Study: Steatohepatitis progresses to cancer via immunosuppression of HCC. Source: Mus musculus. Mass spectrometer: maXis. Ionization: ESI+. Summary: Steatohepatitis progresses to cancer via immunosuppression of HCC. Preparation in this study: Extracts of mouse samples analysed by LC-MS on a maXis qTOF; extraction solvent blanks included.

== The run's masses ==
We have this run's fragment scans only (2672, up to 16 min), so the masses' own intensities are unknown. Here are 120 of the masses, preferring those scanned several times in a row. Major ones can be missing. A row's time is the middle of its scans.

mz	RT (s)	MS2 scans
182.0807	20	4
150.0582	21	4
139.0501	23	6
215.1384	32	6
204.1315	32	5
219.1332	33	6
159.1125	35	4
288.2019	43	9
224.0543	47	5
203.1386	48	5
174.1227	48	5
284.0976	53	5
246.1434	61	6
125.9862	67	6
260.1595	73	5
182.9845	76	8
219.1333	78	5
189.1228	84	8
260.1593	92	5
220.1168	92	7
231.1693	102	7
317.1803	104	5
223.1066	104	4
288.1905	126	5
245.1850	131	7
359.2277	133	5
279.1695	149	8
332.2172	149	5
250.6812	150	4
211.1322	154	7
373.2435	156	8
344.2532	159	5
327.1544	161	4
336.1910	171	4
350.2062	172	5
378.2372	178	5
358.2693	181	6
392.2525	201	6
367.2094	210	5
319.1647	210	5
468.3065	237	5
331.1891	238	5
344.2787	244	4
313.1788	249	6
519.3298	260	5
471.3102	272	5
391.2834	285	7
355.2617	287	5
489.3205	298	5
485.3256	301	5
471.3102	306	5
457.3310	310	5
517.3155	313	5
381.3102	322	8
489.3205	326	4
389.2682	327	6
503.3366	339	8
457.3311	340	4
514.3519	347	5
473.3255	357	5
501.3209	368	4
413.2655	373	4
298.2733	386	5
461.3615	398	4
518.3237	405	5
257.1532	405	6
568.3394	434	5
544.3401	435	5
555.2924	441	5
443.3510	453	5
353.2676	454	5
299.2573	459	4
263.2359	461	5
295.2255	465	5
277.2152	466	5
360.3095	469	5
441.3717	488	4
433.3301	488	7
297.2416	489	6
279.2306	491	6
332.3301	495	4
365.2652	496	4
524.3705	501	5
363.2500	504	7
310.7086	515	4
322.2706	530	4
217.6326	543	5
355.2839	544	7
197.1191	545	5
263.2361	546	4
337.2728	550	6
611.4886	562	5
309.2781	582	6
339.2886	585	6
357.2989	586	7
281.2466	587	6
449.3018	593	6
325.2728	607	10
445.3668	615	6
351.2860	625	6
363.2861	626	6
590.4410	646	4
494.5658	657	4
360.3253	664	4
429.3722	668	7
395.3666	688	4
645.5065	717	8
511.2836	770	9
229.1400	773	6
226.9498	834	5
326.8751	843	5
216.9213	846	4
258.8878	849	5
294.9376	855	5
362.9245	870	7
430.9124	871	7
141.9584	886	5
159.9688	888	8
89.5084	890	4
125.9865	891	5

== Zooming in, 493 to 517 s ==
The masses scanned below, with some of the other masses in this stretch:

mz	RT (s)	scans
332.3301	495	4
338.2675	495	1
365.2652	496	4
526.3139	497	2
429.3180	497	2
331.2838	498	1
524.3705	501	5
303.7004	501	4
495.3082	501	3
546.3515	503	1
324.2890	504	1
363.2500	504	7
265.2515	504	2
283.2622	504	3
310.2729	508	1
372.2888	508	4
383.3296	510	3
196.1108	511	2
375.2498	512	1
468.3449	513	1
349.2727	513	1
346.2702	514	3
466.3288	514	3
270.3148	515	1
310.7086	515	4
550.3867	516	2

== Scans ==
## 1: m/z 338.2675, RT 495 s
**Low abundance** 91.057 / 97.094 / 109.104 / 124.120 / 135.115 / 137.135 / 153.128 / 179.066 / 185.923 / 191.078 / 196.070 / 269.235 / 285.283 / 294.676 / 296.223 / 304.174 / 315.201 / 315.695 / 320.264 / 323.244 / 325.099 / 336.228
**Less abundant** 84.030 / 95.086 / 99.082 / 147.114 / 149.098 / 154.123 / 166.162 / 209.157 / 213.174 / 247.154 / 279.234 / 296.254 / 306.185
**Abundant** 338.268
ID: Best ion formula, uncertain: C20H36NO3+.

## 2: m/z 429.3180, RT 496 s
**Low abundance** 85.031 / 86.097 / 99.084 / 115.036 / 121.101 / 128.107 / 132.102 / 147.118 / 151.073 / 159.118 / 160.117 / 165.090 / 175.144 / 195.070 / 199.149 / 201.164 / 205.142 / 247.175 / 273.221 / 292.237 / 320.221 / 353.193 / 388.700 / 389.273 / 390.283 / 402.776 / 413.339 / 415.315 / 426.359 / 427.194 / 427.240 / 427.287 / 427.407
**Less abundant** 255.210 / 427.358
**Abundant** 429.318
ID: By mass alone: 132.102 C6H14NO2+, 121.101 C9H13+, 86.097 C5H12N+. No formula scored well. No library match.

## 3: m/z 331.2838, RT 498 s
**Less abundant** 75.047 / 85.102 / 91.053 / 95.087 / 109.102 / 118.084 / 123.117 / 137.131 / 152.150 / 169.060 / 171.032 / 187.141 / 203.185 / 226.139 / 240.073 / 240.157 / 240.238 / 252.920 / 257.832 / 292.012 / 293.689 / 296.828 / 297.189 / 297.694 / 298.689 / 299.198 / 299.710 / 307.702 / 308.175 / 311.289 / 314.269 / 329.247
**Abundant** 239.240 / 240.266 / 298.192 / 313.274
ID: Best ion formula, uncertain: C19H39O4+. Much of the strong signal is not assigned to this ion.

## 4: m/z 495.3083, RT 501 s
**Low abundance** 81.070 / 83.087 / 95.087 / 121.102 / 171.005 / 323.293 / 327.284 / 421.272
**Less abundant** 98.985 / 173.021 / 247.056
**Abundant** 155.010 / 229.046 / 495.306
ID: Probably LPG O-18:2, C24H47O8P, as [M+H]+.
Annotated peaks: 81.070: C6H9+; 98.985: H4O4P+; 155.010: C3H8O5P+; 173.021: C3H10O6P+; 229.046: C6H14O7P+; 247.056: C6H16O8P+; 421.272: C21H42O6P+ loss of C3H6O2; 495.306: C24H48O8P+ (precursor)

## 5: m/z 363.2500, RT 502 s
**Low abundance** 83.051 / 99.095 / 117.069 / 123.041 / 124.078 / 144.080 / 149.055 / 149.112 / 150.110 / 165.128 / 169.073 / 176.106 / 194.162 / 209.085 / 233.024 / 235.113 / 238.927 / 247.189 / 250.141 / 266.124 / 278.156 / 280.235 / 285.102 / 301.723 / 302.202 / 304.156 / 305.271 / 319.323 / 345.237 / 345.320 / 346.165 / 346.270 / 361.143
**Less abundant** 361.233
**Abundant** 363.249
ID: By mass alone: 144.080 C10H10N+, 117.069 C9H9+. No formula scored well. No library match.

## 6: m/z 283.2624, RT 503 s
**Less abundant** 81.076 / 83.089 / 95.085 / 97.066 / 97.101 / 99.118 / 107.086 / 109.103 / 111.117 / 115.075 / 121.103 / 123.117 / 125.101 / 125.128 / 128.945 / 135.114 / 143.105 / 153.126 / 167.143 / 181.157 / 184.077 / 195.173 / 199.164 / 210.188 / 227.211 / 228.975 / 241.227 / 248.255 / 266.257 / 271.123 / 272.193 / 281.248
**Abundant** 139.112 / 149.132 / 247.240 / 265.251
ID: Ion formula C18H35O2+; adduct and structure open. A better scan would help confirm this.

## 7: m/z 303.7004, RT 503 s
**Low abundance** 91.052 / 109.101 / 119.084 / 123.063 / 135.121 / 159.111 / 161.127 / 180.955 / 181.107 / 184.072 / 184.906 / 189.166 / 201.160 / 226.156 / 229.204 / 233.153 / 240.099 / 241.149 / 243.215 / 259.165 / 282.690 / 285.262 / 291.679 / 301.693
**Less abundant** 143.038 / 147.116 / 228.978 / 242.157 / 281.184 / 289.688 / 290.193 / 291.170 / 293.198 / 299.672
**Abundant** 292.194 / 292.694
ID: No formula scored well. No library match.

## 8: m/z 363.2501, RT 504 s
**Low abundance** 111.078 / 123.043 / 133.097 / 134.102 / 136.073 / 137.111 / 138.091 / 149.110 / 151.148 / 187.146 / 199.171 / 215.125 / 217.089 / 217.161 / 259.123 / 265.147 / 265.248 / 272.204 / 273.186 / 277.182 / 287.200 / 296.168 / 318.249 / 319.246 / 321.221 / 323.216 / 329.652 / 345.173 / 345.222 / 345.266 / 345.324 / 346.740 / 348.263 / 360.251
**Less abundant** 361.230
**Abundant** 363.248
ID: Best ion formula, uncertain: C20H36NaO4+. A better scan would help confirm this.

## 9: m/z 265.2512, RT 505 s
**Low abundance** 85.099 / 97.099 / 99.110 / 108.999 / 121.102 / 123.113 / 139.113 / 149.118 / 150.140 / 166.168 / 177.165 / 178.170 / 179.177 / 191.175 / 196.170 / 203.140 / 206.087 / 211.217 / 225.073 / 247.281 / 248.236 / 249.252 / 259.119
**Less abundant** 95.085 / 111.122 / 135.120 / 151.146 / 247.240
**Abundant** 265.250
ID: Ion formula C18H33O+; adduct and structure open.

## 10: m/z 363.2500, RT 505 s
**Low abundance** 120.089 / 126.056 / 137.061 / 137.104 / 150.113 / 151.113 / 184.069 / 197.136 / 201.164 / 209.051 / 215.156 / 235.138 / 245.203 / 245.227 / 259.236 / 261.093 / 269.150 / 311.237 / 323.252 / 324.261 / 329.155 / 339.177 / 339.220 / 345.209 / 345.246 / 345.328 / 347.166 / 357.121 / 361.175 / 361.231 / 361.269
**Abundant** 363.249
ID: Best ion formula, uncertain: C20H36NaO4+. A better scan would help confirm this.

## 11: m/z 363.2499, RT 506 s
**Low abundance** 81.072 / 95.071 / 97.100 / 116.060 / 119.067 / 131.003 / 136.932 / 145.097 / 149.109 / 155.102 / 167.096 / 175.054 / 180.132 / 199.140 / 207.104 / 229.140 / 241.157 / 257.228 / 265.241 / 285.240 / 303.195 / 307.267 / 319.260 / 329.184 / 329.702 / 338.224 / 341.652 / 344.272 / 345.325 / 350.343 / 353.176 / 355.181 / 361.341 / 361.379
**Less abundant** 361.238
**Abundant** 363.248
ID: Best ion formula, uncertain: C20H36NaO4+. A better scan would help confirm this.

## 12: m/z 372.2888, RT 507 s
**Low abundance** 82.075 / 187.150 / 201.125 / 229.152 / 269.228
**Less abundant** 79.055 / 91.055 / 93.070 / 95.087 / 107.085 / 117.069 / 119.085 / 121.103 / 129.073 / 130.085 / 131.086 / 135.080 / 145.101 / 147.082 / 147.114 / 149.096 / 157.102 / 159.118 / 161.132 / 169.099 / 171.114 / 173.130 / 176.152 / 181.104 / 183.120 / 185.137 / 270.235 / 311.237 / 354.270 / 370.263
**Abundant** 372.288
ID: A weak lead: NAE 22:6, C24H37NO2, [M+H]+.

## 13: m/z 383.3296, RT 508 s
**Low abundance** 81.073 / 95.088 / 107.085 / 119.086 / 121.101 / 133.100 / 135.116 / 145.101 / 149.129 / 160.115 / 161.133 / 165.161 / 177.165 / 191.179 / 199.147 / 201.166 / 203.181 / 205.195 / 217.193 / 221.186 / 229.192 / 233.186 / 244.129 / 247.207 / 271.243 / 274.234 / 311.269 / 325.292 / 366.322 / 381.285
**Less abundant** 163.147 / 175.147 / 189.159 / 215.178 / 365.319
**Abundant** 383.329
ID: Ion formula C27H43O+; adduct and structure open. A better scan would help confirm this.

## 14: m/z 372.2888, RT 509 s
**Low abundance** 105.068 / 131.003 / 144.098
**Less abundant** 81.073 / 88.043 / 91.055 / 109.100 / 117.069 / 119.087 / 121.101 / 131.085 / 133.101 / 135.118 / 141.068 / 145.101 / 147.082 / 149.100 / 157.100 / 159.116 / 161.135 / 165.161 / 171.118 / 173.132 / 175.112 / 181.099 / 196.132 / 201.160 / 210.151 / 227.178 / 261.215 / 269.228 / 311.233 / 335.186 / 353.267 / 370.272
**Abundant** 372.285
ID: Formula candidates: C24H38NO2+ 0.57. If right, neutral C24H37NO2, [M+H]+. If C24H38NO2+: fragment formulas: 227.178 C17H23+, 196.132 C11H18NO2+, 175.112 C12H15O+, 173.132 C13H17+, 159.116 C12H15+, 157.100 C12H13+, 145.101 C11H13+, 133.101 C10H13+, 131.085 C10H11+, 121.101 C9H13+, 117.069 C9H9+, 109.100 C8H13+. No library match.

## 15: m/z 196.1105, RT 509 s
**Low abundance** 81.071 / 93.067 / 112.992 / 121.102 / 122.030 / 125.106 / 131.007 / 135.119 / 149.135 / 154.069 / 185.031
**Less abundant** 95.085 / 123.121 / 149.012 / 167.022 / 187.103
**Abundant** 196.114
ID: By mass alone: 121.102 C9H13+, 95.085 C7H11+. No formula scored well. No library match.

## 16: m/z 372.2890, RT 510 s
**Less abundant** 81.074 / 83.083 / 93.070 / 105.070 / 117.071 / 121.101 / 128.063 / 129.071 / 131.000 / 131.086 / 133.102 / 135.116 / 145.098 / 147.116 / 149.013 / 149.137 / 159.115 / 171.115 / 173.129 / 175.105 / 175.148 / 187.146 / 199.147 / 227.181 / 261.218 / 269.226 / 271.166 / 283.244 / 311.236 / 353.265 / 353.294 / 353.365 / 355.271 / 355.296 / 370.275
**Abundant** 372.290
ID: Ion formula C24H38NO2+; adduct and structure open.

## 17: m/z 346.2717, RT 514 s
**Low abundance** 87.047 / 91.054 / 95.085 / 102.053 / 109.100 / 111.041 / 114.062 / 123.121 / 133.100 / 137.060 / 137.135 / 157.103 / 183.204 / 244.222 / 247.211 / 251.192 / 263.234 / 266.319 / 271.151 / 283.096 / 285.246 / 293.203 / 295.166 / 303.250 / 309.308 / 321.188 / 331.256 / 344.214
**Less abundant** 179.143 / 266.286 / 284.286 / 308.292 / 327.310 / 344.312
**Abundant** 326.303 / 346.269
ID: Best ion formula, uncertain: C20H37NNaO2+. A better scan would help confirm this.

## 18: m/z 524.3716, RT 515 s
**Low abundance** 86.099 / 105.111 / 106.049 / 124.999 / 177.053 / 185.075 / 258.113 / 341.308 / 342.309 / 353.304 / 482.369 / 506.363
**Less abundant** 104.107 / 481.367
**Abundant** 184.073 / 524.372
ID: Ion formula C26H55NO7P+; adduct and structure open. Class: Glycerophospholipids.
Annotated peaks: 104.107: C5H14NO+; 177.053: C10H9O3+; 184.073: C5H15NO4P+; 481.367: C25H54O6P+ loss of HNCO; 524.372: C26H55NO7P+ (precursor)

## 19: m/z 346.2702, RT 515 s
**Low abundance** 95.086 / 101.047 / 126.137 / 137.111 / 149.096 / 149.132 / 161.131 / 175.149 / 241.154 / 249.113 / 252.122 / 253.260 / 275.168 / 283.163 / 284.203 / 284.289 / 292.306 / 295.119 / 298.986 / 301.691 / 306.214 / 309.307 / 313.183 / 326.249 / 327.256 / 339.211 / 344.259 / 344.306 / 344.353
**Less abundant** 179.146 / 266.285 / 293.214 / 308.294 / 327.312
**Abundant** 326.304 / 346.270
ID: Best ion formula, uncertain: C20H37NNaO2+.

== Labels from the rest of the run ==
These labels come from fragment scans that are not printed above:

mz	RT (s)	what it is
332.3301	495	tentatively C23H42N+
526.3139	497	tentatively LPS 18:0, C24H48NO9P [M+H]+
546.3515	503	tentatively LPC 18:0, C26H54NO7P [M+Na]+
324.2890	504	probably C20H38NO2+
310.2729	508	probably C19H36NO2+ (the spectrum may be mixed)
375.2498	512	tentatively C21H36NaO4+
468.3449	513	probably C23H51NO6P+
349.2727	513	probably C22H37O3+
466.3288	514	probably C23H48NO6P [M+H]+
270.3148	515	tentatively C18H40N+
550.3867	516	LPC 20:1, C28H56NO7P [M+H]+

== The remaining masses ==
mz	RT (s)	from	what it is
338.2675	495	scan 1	tentatively C20H36NO3+
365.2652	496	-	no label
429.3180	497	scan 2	no label
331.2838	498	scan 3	tentatively C19H39O4+ (the spectrum may be mixed)
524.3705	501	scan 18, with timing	probably [M+H]+ of the molecule that gives 546.3515 (tentatively LPC 18:0)
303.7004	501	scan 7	no label
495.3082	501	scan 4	likely LPG O-18:2, C24H47O8P [M+H]+
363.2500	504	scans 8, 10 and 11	tentatively C20H36NaO4+
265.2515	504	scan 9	probably C18H33O+
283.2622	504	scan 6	probably C18H35O2+
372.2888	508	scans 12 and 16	tentatively NAE 22:6, C24H37NO2 [M+H]+
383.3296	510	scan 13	probably C27H43O+
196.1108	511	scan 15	no label
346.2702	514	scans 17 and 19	tentatively C20H37NNaO2+
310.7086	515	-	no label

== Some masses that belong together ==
- At 503 s, 2 masses probably come from one molecule, tentatively LPC 18:0 (C26H54NO7P): 546.3515 [M+Na]+ and 524.3705 [M+H]+.